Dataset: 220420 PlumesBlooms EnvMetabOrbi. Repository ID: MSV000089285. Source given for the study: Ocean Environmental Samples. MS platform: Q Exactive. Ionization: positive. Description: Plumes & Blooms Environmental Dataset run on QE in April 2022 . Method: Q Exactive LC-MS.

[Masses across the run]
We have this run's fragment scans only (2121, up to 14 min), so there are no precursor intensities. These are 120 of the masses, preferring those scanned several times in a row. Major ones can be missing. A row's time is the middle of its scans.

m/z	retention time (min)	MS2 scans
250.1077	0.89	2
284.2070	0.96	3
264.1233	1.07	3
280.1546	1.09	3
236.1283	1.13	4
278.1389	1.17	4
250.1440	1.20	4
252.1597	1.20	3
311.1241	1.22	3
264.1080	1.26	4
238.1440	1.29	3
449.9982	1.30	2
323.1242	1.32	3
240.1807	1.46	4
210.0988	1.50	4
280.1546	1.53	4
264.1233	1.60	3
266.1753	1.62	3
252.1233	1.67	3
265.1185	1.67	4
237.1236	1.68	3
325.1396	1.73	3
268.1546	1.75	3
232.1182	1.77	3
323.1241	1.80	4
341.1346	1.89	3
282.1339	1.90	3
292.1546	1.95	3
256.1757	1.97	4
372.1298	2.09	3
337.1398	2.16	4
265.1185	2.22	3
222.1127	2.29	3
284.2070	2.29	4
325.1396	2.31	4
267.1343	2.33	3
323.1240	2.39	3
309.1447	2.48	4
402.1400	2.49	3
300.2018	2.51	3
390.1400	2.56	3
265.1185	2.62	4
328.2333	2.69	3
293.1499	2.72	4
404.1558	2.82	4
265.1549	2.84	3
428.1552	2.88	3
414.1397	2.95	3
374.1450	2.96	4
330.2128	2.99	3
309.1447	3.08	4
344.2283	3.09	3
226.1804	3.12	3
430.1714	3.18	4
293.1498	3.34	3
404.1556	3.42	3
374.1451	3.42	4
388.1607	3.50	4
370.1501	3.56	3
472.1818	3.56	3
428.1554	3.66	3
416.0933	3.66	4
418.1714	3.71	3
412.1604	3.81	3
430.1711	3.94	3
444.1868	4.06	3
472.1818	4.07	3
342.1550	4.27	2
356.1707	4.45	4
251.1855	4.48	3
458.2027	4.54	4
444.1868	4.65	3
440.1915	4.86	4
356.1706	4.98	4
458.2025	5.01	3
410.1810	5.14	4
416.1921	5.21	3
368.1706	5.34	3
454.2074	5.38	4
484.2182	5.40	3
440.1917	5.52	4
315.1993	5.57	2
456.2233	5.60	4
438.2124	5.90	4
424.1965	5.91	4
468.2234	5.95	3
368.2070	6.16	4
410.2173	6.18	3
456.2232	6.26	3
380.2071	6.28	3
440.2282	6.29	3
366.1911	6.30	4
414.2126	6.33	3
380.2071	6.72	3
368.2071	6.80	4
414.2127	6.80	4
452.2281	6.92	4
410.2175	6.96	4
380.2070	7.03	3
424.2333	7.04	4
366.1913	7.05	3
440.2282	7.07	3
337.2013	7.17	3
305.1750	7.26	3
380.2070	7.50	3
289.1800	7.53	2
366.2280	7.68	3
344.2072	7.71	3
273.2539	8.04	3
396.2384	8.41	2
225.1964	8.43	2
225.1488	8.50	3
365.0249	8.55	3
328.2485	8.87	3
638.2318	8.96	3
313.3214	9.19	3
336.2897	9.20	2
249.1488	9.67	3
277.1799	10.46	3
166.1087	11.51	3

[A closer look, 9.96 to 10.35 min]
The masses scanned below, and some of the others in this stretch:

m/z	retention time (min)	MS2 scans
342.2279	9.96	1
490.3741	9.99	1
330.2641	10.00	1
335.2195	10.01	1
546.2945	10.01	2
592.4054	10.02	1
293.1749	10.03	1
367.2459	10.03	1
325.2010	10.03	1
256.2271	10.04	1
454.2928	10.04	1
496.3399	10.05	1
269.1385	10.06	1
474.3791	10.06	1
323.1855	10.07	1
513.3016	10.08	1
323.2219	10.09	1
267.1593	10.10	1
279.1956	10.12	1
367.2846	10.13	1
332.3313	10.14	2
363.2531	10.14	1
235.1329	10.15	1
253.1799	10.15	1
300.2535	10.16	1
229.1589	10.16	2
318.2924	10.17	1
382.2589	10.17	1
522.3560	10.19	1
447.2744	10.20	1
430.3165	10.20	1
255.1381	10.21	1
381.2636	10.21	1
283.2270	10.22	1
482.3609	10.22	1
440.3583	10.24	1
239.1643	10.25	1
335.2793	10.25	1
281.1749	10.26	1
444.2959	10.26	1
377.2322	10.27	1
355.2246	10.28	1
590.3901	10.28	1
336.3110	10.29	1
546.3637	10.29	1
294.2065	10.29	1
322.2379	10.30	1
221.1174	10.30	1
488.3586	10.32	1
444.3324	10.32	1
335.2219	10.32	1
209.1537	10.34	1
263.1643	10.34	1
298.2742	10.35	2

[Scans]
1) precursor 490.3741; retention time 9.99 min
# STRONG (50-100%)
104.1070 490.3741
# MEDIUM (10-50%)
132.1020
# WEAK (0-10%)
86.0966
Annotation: [M+H]+ of C26H51NO7; probably LDGCC 16:0, CCCCCCCCCCCCCCCC(=O)OCC(O)COC(OCC[N+](C)(C)C)C(=O)[O-] or a near isomer. Confidence 0.84.
Peak assignments:
490.3741: precursor
132.1020: C6H14NO2+
104.1070: C5H14NO+

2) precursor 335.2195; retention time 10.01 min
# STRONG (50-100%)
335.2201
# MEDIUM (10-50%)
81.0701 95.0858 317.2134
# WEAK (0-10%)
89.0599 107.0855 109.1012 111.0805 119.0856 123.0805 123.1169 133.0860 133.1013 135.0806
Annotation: Likely formula C18H32O4 ([M+Na]+, ion C18H32NaO4+). This scan alone may not settle the call. Confidence 0.89.
Peak assignments:
335.2201: precursor
135.0806: C9H11O+
133.1013: C10H13+
123.1169: C9H15+
123.0805: C8H11O+
119.0856: C9H11+
111.0805: C7H11O+
109.1012: C8H13+
107.0855: C8H11+
95.0858: C7H11+
81.0701: C6H9+

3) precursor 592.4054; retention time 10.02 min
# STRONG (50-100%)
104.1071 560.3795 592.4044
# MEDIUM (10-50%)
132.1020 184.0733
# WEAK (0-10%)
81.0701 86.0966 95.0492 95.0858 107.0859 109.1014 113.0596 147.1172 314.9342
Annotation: Mass differences fit CH4O to 560.3795. Ranked ion formulas (unconfirmed): C30H58NO10+ 0.75. Assuming C30H58NO10+: peaks explained: 560.3795 C29H54NO9+, 109.1014 C8H13+, 107.0859 C8H11+, 95.0858 C7H11+, 95.0492 C6H7O+, 81.0701 C6H9+.

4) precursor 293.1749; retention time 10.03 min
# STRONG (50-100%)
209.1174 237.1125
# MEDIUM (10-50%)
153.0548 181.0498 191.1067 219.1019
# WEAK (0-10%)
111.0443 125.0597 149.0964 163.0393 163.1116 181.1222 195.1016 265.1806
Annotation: Likely formula C17H24O4 ([M+H]+, ion C17H25O4+). Confidence 0.83.
Peak assignments:
265.1806: C16H25O3+ (loss of CO)
237.1125: C13H17O4+ (loss of C4H8)
219.1019: C13H15O3+ (loss of C4H10O)
209.1174: C12H17O3+ (loss of C5H8O)
195.1016: C11H15O3+ (loss of C6H10O)
191.1067: C12H15O2+
181.1222: C11H17O2+
181.0498: C9H9O4+
163.0393: C9H7O3+
153.0548: C8H9O3+
111.0443: C6H7O2+

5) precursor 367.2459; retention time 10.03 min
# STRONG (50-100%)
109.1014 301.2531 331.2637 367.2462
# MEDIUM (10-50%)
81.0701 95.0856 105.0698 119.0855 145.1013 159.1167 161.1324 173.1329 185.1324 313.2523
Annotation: The ion is C19H36NaO5+. This ion alone may not settle the call. Confidence 0.93.
Peak assignments:
367.2462: precursor
185.1324: C14H17+
173.1329: C13H17+
161.1324: C12H17+
159.1167: C12H15+
145.1013: C11H13+
119.0855: C9H11+
109.1014: C8H13+
105.0698: C8H9+
95.0856: C7H11+
81.0701: C6H9+

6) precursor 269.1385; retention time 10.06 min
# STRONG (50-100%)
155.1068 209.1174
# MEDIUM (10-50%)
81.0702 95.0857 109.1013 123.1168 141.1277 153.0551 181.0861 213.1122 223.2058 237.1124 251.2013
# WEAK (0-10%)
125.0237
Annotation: Likely formula C14H20O5 ([M+H]+, ion C14H21O5+). Confidence 0.84.
Peak assignments:
237.1124: C13H17O4+ (loss of CH4O)
213.1122: C11H17O4+ (loss of C3H4O)
209.1174: C12H17O3+ (loss of C2H4O2)
181.0861: C10H13O3+ (loss of C4H8O2)
155.1068: C9H15O2+
153.0551: C8H9O3+
141.1277: C9H17O+
125.0237: C6H5O3+
123.1168: C9H15+
109.1013: C8H13+
95.0857: C7H11+
81.0702: C6H9+

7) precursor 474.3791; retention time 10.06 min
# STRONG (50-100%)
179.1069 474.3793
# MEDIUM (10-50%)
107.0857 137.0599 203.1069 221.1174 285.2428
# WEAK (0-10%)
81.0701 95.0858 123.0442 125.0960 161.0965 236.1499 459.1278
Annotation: lyso-DGTS or lyso-DGTA betaine lipid; LDGTS 16:0; C26H51NO6; [M+H]+.
Peak assignments:
474.3793: precursor
285.2428: C17H33O3+
236.1499: C10H22NO5+
221.1174: C13H17O3+
203.1069: C13H15O2+
179.1069: C11H15O2+
161.0965: C11H13O+
137.0599: C8H9O2+
125.0960: C8H13O+
123.0442: C7H7O2+
107.0857: C8H11+
95.0858: C7H11+
81.0701: C6H9+

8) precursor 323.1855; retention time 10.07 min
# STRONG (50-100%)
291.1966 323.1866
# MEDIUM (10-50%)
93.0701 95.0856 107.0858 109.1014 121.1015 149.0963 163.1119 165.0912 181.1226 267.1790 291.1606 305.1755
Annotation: The ion is C18H27O5+. Confidence 0.98.
Peak assignments:
323.1866: precursor
305.1755: C18H25O4+ (loss of H2O)
181.1226: C11H17O2+
165.0912: C10H13O2+
163.1119: C11H15O+
149.0963: C10H13O+
121.1015: C9H13+
109.1014: C8H13+
107.0858: C8H11+
95.0856: C7H11+
93.0701: C7H9+

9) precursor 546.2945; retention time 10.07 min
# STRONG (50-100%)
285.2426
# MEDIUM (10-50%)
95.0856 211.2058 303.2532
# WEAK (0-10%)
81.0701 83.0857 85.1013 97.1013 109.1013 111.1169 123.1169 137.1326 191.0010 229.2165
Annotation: A weak lead: SQMG 14:0, C23H44O11S, [M+NH4]+. Confidence 0.67.
Peak assignments:
303.2532: C17H35O4+
285.2426: C17H33O3+
229.2165: C14H29O2+
211.2058: C14H27O+
123.1169: C9H15+
111.1169: C8H15+
109.1013: C8H13+
97.1013: C7H13+
95.0856: C7H11+
85.1013: C6H13+
81.0701: C6H9+

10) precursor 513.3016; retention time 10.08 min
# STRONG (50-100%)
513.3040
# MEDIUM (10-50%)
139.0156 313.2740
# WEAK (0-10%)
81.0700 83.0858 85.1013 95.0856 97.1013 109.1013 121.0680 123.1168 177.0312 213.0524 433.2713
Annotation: By mass alone: 109.1013 C8H13+, 95.0856 C7H11+.

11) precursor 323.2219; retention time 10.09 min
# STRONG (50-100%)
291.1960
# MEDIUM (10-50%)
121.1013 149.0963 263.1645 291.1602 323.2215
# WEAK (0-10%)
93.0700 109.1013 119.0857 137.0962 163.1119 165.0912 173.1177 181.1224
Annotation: A weak lead: FA 18:4;O2 methyl ester, C19H30O4, [M+H]+. Confidence 0.55.
Peak assignments:
323.2215: precursor
291.1960: C18H27O3+ (loss of CH4O)
263.1645: C16H23O3+ (loss of C3H8O)
181.1224: C11H17O2+
173.1177: C9H17O3+
165.0912: C10H13O2+
163.1119: C11H15O+
149.0963: C10H13O+
137.0962: C9H13O+
121.1013: C9H13+
119.0857: C9H11+
109.1013: C8H13+
93.0700: C7H9+

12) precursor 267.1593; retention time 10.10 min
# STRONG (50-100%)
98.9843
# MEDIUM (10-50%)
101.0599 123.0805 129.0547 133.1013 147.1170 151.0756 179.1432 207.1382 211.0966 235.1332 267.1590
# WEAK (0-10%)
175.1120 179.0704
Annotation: Likely formula C15H22O4 ([M+H]+, ion C15H23O4+). Confidence 0.85.
Peak assignments:
267.1590: precursor
235.1332: C14H19O3+ (loss of CH4O)
211.0966: C11H15O4+ (loss of C4H8)
207.1382: C13H19O2+ (loss of C2H4O2)
179.1432: C12H19O+ (loss of C3H4O3)
179.0704: C10H11O3+ (loss of C5H12O)
175.1120: C12H15O+ (loss of C3H8O3)
151.0756: C9H11O2+
147.1170: C11H15+
133.1013: C10H13+
129.0547: C6H9O3+
123.0805: C8H11O+
101.0599: C5H9O2+

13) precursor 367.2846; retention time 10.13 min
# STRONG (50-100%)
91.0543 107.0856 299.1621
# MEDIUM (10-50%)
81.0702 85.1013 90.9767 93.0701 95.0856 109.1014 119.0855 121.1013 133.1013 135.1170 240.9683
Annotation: Tentative composition C22H39O4+. Confidence 0.54.
Peak assignments:
135.1170: C10H15+
133.1013: C10H13+
121.1013: C9H13+
119.0855: C9H11+
109.1014: C8H13+
107.0856: C8H11+
95.0856: C7H11+
93.0701: C7H9+
91.0543: C7H7+
85.1013: C6H13+
81.0702: C6H9+

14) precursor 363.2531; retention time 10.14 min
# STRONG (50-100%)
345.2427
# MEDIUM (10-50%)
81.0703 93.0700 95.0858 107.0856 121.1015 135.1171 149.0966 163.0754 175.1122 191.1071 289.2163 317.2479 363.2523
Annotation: The ion is C22H35O4+. Confidence 0.99.
Peak assignments:
363.2523: precursor
345.2427: C22H33O3+ (loss of H2O)
317.2479: C21H33O2+ (loss of CH2O2)
289.2163: C19H29O2+ (loss of C3H6O2)
191.1071: C12H15O2+
175.1122: C12H15O+
163.0754: C10H11O2+
149.0966: C10H13O+
135.1171: C10H15+
121.1015: C9H13+
107.0856: C8H11+
95.0858: C7H11+
93.0700: C7H9+
81.0703: C6H9+

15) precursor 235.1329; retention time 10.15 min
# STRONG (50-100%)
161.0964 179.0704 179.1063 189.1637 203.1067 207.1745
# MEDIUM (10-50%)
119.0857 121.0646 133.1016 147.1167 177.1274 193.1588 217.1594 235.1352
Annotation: Likely formula C14H18O3 ([M+H]+, ion C14H19O3+). Confidence 0.84.
Peak assignments:
235.1352: precursor
203.1067: C13H15O2+ (loss of CH4O)
179.1063: C11H15O2+ (loss of C3H4O)
179.0704: C10H11O3+ (loss of C4H8)
177.1274: C12H17O+ (loss of C2H2O2)
161.0964: C11H13O+ (loss of C3H6O2)
147.1167: C11H15+ (loss of C3H4O3)
133.1016: C10H13+
121.0646: C8H9O+
119.0857: C9H11+

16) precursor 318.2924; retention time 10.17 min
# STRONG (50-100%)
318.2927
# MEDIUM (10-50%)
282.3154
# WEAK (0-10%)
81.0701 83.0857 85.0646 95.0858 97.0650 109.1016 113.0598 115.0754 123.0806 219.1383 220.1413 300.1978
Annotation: Mass differences fit HCl to 282.3154. By mass alone: 115.0754 C6H11O2+, 113.0598 C6H9O2+, 109.1016 C8H13+, 97.0650 C6H9O+, 95.0858 C7H11+, 85.0646 C5H9O+, 83.0857 C6H11+, 81.0701 C6H9+.

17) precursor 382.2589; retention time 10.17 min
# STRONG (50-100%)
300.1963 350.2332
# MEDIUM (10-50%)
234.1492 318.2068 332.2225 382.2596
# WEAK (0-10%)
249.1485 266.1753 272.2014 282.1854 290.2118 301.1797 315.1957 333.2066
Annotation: The ion is C21H36NO5+. Confidence 0.99.
Peak assignments:
382.2596: precursor
350.2332: C20H32NO4+ (loss of CH4O)
333.2066: C20H29O4+
332.2225: C20H30NO3+
318.2068: C19H28NO3+
315.1957: C20H27O3+
300.1963: C19H26NO2+
290.2118: C18H28NO2+ (loss of C3H8O3)
282.1854: C19H24NO+
272.2014: C18H26NO+
266.1753: C15H24NO3+
249.1485: C15H21O3+
234.1492: C14H20NO2+

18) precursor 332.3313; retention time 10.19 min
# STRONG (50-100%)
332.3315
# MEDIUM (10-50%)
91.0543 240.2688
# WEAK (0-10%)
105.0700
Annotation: Tentatively Benzyl-dimethyl-tetradecylammonium, CCCCCCCCCCCCCC[N+](C)(C)Cc1ccccc1 or a related isomer (C23H42N, [M]+). Confidence 0.64. Likely class: Benzene and substituted derivatives.
Peak assignments:
332.3315: precursor
240.2688: C16H34N+ (loss of C7H8)
91.0543: C7H7+
Ranked candidates for C23H42N [M]+:
Benzyl-dimethyl-tetradecylammonium, CCCCCCCCCCCCCC[N+](C)(C)Cc1ccccc1 (32%)
not listed (68%)

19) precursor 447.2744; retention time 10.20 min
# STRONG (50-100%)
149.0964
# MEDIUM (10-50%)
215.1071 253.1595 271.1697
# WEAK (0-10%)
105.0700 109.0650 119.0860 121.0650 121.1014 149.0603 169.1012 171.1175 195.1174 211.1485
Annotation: The ion is C26H39O6+. Confidence 0.95.
Peak assignments:
271.1697: C18H23O2+
253.1595: C18H21O+
215.1071: C14H15O2+
211.1485: C16H19+
149.0964: C10H13O+
149.0603: C9H9O2+
121.1014: C9H13+
121.0650: C8H9O+

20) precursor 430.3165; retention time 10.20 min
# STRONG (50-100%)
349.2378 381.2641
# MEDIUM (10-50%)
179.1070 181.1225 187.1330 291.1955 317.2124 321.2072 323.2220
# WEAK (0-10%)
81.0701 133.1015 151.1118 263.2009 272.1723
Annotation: Likely formula C23H40O6 ([M+NH4]+, ion C23H44NO6+). Confidence 0.95.
Peak assignments:
381.2641: C22H37O5+
349.2378: C21H33O4+
317.2124: C20H29O3+
187.1330: C10H19O3+
181.1225: C11H17O2+
179.1070: C11H15O2+
151.1118: C10H15O+
133.1015: C10H13+
81.0701: C6H9+

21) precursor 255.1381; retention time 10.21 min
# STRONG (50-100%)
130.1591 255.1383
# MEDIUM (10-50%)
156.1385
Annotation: By mass alone: 130.1591 C8H20N+.

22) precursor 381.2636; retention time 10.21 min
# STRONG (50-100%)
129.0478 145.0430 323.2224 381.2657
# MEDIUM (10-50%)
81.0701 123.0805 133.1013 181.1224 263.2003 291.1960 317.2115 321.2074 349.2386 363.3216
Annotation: Tentative composition C22H37O5+. Confidence 0.59.
Peak assignments:
381.2657: precursor
349.2386: C21H33O4+ (loss of CH4O)
323.2224: C19H31O4+ (loss of C3H6O)
321.2074: C19H29O4+ (loss of C3H8O)
317.2115: C20H29O3+
291.1960: C18H27O3+ (loss of C4H10O2)
263.2003: C17H27O2+
181.1224: C11H17O2+
133.1013: C10H13+
123.0805: C8H11O+
81.0701: C6H9+

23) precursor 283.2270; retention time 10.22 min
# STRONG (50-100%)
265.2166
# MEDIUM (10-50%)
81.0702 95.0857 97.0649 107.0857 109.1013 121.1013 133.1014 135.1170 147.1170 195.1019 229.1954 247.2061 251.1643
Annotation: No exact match. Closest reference: FA 18:2;O ([M+H]+ 297.2424), shifted by -14.0157 (-CH2). 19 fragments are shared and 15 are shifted. Formula C17H30O3, [M+H]+. Suggests one CH2 fewer (demethylated form or lower homolog). Treat the relationship as a lead only.
Peak assignments:
265.2166: C17H29O2+ (loss of H2O)
247.2061: C17H27O+ (loss of 2 H2O)
229.1954: C17H25+ (loss of 3 H2O)
147.1170: C11H15+
135.1170: C10H15+
133.1014: C10H13+
121.1013: C9H13+
109.1013: C8H13+
107.0857: C8H11+
97.0649: C6H9O+
95.0857: C7H11+
81.0702: C6H9+

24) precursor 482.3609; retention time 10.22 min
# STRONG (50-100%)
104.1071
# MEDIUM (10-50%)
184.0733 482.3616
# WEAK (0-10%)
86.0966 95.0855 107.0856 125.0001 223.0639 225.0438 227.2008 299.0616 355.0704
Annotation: Likely the lipid LPC O-16:0 (C24H52NO6P, [M+H]+). Confidence 0.81.
Peak assignments:
482.3616: precursor
184.0733: C5H15NO4P+
125.0001: C2H6O4P+
104.1071: C5H14NO+
86.0966: C5H12N+

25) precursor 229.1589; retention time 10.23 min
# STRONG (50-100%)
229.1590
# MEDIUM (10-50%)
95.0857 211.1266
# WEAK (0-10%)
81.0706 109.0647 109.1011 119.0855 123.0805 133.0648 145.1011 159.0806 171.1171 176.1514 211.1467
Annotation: Tentative composition C16H21O+. Confidence 0.84.
Peak assignments:
229.1590: precursor
171.1171: C13H15+ (loss of C3H6O)
159.0806: C11H11O+ (loss of C5H10)
145.1011: C11H13+ (loss of C5H8O)
133.0648: C9H9O+ (loss of C7H12)
123.0805: C8H11O+
119.0855: C9H11+
109.1011: C8H13+
109.0647: C7H9O+
95.0857: C7H11+
81.0706: C6H9+
Ranked candidates for C16H20O [M+H]+:
CC1=CCC2C(CC3CC32)C(=O)C2CC=CC12 (14%)
2,3,4a-trimethyl-4,4b,5,9a-tetrahydro-1H-fluoren-9-one, CC1=C(C)CC2(C)C(C1)C(=O)C1=CC=CCC12 (6%)
CC1C(=O)C2C3=C(CCCC3)C1C1CC=CC21 (5%)
1,8a-dimethyl-3,4,4a,4b,5,8-hexahydrophenanthren-2-one, CC1=C2C=CC3(C)CC=CCC3C2CCC1=O (5%)
not listed (70%)

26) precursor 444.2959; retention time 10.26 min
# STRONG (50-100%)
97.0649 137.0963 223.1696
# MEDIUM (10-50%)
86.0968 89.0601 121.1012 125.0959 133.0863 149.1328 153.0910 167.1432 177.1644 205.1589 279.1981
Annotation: Likely formula C23H38O7 ([M+NH4]+, ion C23H42NO7+). Confidence 0.84.
Peak assignments:
279.1981: C20H25N+•
223.1696: C14H23O2+
205.1589: C14H21O+
177.1644: C13H21+
167.1432: C11H19O+
153.0910: C9H13O2+
149.1328: C11H17+
137.0963: C9H13O+
133.0863: C6H13O3+
125.0959: C8H13O+
121.1012: C9H13+
97.0649: C6H9O+
89.0601: C4H9O2+

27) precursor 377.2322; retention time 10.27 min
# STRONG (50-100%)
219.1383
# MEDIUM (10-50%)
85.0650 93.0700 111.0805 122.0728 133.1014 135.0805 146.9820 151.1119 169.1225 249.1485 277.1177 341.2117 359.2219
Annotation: The ion is C22H33O5+. Confidence 0.98.
Peak assignments:
359.2219: C22H31O4+ (loss of H2O)
341.2117: C22H29O3+ (loss of 2 H2O)
249.1485: C15H21O3+
219.1383: C14H19O2+
169.1225: C10H17O2+
151.1119: C10H15O+
135.0805: C9H11O+
133.1014: C10H13+
122.0728: C8H10O+•
111.0805: C7H11O+
93.0700: C7H9+
85.0650: C5H9O+

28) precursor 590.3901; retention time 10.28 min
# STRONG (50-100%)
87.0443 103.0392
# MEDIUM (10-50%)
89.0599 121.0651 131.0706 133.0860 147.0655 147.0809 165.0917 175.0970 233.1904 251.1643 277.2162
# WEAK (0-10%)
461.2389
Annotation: Likely formula C30H52O10 ([M+NH4]+, ion C30H56NO10+). Confidence 0.96. Likely class: Benzene and substituted derivatives.
Peak assignments:
461.2389: C22H37O10+
277.2162: C18H29O2+
251.1643: C15H23O3+
233.1904: C16H25O+
175.0970: C8H15O4+
165.0917: C10H13O2+
147.0809: C10H11O+
147.0655: C6H11O4+
133.0860: C6H13O3+
131.0706: C6H11O3+
121.0651: C8H9O+
103.0392: C4H7O3+
89.0599: C4H9O2+
87.0443: C4H7O2+
Ranked candidates for C30H52O10 [M+NH4]+:
CC(C)(C)CC(C)(C)c1ccc(OCCOCCOCCOCCOCCOCCOCCOCC(=O)O)cc1 (in silico) (18%)
CCCCCCCCc1ccc(OCCOCCOCCOCCOCCOCCOCCOCC(=O)O)cc1 (7%)
not listed (75%)

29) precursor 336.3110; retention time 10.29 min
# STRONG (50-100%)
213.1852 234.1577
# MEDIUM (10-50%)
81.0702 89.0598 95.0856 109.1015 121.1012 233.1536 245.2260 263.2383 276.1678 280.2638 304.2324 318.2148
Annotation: Tentative composition C18H42NO4+. This scan alone may not settle the call. Some main peaks are unassigned, so the spectrum may be mixed.

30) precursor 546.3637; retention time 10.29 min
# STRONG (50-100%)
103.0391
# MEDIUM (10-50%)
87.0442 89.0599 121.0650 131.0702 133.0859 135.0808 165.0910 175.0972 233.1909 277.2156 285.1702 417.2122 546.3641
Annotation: The ion is C28H52NO9+. Confidence 1.00.
Peak assignments:
546.3641: precursor
417.2122: C20H33O9+
285.1702: C15H25O5+
233.1909: C16H25O+
175.0972: C8H15O4+
165.0910: C10H13O2+
135.0808: C9H11O+
133.0859: C6H13O3+
131.0702: C6H11O3+
121.0650: C8H9O+
103.0391: C4H7O3+
89.0599: C4H9O2+
87.0442: C4H7O2+

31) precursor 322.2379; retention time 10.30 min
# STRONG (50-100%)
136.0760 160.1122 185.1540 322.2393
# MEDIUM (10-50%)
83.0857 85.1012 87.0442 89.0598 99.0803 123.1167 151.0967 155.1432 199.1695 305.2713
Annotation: Likely formula C19H31NO3 ([M+H]+, ion C19H32NO3+). Confidence 0.81.
Peak assignments:
322.2393: precursor
199.1695: C12H23O2+
185.1540: C11H21O2+
160.1122: C11H14N+
155.1432: C10H19O+
136.0760: C8H10NO+
123.1167: C9H15+
99.0803: C6H11O+
87.0442: C4H7O2+
85.1012: C6H13+
83.0857: C6H11+
Ranked candidates for C19H31NO3 [M+H]+:
decyl (2S)-2-amino-3-(4-hydroxyphenyl)propanoate, CCCCCCCCCCOC(=O)C(N)Cc1ccc(O)cc1 (19%)
N-[2-(4-hydroxy-3-methoxyphenyl)ethyl]decanamide, CCCCCCCCCC(=O)NCCc1ccc(O)c(OC)c1 (in silico) (4%)
N-[1-hydroxy-3-(4-hydroxyphenyl)propan-2-yl]decanamide, CCCCCCCCCC(=O)NC(CO)Cc1ccc(O)cc1 (3%)
not listed (74%)

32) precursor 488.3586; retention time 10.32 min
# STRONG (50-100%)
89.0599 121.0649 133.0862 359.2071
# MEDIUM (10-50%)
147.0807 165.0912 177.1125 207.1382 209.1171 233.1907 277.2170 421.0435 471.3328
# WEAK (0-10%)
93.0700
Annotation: [M+NH4]+ of C26H46O7; best candidate, uncertain: CC(C)(C)CC(C)(C)c1ccc(OCCOCCOCCOCCOCCOCCO)cc1. Confidence 0.51. Likely class: Benzene and substituted derivatives.
Peak assignments:
471.3328: C26H47O7+ (loss of NH3)
359.2071: C18H31O7+
233.1907: C16H25O+
209.1171: C12H17O3+
207.1382: C13H19O2+
165.0912: C10H13O2+
147.0807: C10H11O+
121.0649: C8H9O+
93.0700: C7H9+
Ranked candidates for C26H46O7 [M+NH4]+:
CC(C)(C)CC(C)(C)c1ccc(OCCOCCOCCOCCOCCOCCO)cc1 (51%)
not listed (49%)

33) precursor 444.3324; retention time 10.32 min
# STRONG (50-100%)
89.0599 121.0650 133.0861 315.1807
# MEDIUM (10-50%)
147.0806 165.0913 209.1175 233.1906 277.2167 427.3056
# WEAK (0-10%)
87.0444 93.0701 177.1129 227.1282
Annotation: [M+NH4]+ of C24H42O6, probably CC(C)(C)CC(C)(C)c1ccc(OCCOCCOCCOCCOCCO)cc1. Confidence 0.77. Likely class: Benzene and substituted derivatives.
Peak assignments:
427.3056: C24H43O6+ (loss of NH3)
315.1807: C16H27O6+
233.1906: C16H25O+
227.1282: C12H19O4+
209.1175: C12H17O3+
165.0913: C10H13O2+
147.0806: C10H11O+
121.0650: C8H9O+
93.0701: C7H9+
Ranked candidates for C24H42O6 [M+NH4]+:
CC(C)(C)CC(C)(C)c1ccc(OCCOCCOCCOCCOCCO)cc1 (77%)
not listed (23%)

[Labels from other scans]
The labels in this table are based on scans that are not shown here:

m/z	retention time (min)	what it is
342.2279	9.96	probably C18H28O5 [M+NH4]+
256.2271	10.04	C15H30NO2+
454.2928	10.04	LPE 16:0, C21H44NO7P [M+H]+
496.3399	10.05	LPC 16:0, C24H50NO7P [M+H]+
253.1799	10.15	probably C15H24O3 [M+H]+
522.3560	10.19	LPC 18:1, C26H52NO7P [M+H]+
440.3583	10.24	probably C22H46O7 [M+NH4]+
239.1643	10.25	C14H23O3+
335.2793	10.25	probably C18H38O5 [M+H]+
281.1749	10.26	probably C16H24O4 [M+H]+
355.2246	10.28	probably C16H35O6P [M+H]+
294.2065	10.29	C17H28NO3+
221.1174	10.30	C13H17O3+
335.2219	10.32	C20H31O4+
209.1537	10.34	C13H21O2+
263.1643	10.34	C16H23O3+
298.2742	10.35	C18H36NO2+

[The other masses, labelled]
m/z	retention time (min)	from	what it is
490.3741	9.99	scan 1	likely LDGCC 16:0 or an isomer, C26H51NO7 [M+H]+
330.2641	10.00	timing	probably [M+NH4]+ of the molecule that gives 335.2195 (C18H32O4)
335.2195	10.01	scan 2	probably C18H32O4 [M+Na]+
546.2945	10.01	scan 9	tentatively SQMG 14:0, C23H44O11S [M+NH4]+
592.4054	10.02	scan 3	unknown
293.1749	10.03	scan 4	probably C17H24O4 [M+H]+
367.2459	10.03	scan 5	probably C19H36NaO5+
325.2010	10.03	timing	probably [M+H]+ of the molecule that gives 342.2279 (C18H28O5)
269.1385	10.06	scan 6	probably C14H20O5 [M+H]+
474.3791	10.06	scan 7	LDGTS 16:0, C26H51NO6 [M+H]+
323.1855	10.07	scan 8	C18H27O5+
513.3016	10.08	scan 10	unknown
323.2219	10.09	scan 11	tentatively FA 18:4;O2 methyl ester, C19H30O4 [M+H]+
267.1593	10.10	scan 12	probably C15H22O4 [M+H]+
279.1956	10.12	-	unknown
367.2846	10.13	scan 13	tentatively C22H39O4+
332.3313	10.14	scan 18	tentatively Benzyl-dimethyl-tetradecylammonium or an isomer, C23H42N [M]+, usually a lab contaminant
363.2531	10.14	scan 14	C22H35O4+
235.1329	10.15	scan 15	probably C14H18O3 [M+H]+
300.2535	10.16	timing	probably [M+NH4]+ of the molecule that gives 283.2270 (C17H30O3)
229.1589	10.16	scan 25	tentatively C16H21O+
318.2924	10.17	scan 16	unknown
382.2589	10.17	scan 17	C21H36NO5+
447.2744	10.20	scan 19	C26H39O6+
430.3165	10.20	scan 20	probably C23H40O6 [M+NH4]+
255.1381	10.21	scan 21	unknown
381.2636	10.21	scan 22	tentatively C22H37O5+
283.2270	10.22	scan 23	probably C17H30O3 [M+H]+
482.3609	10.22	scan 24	likely LPC O-16:0, C24H52NO6P [M+H]+
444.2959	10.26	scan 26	probably C23H38O7 [M+NH4]+
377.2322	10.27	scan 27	C22H33O5+
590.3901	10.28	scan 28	probably C30H52O10 [M+NH4]+
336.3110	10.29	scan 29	tentatively C18H42NO4+ (the spectrum may be mixed)
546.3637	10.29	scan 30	C28H52NO9+
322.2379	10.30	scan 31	probably C19H31NO3 [M+H]+
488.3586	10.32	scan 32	tentatively CC(C)(C)CC(C)(C)c1ccc(OCCOCCOCCOCCOCCOCCO)cc1, C26H46O7 [M+NH4]+, usually a lab contaminant
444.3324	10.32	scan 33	likely CC(C)(C)CC(C)(C)c1ccc(OCCOCCOCCOCCOCCO)cc1, C24H42O6 [M+NH4]+, usually a lab contaminant

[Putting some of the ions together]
- At 9.96 min, 2 masses probably come from one molecule, C18H28O5: 342.2279 [M+NH4]+ and 325.2010 [M+H]+.
- At 10.01 min, 2 masses probably come from one molecule, C18H32O4: 335.2195 [M+Na]+ and 330.2641 [M+NH4]+.
- At 10.22 min, 2 masses probably come from one molecule, C17H30O3: 283.2270 [M+H]+ and 300.2535 [M+NH4]+.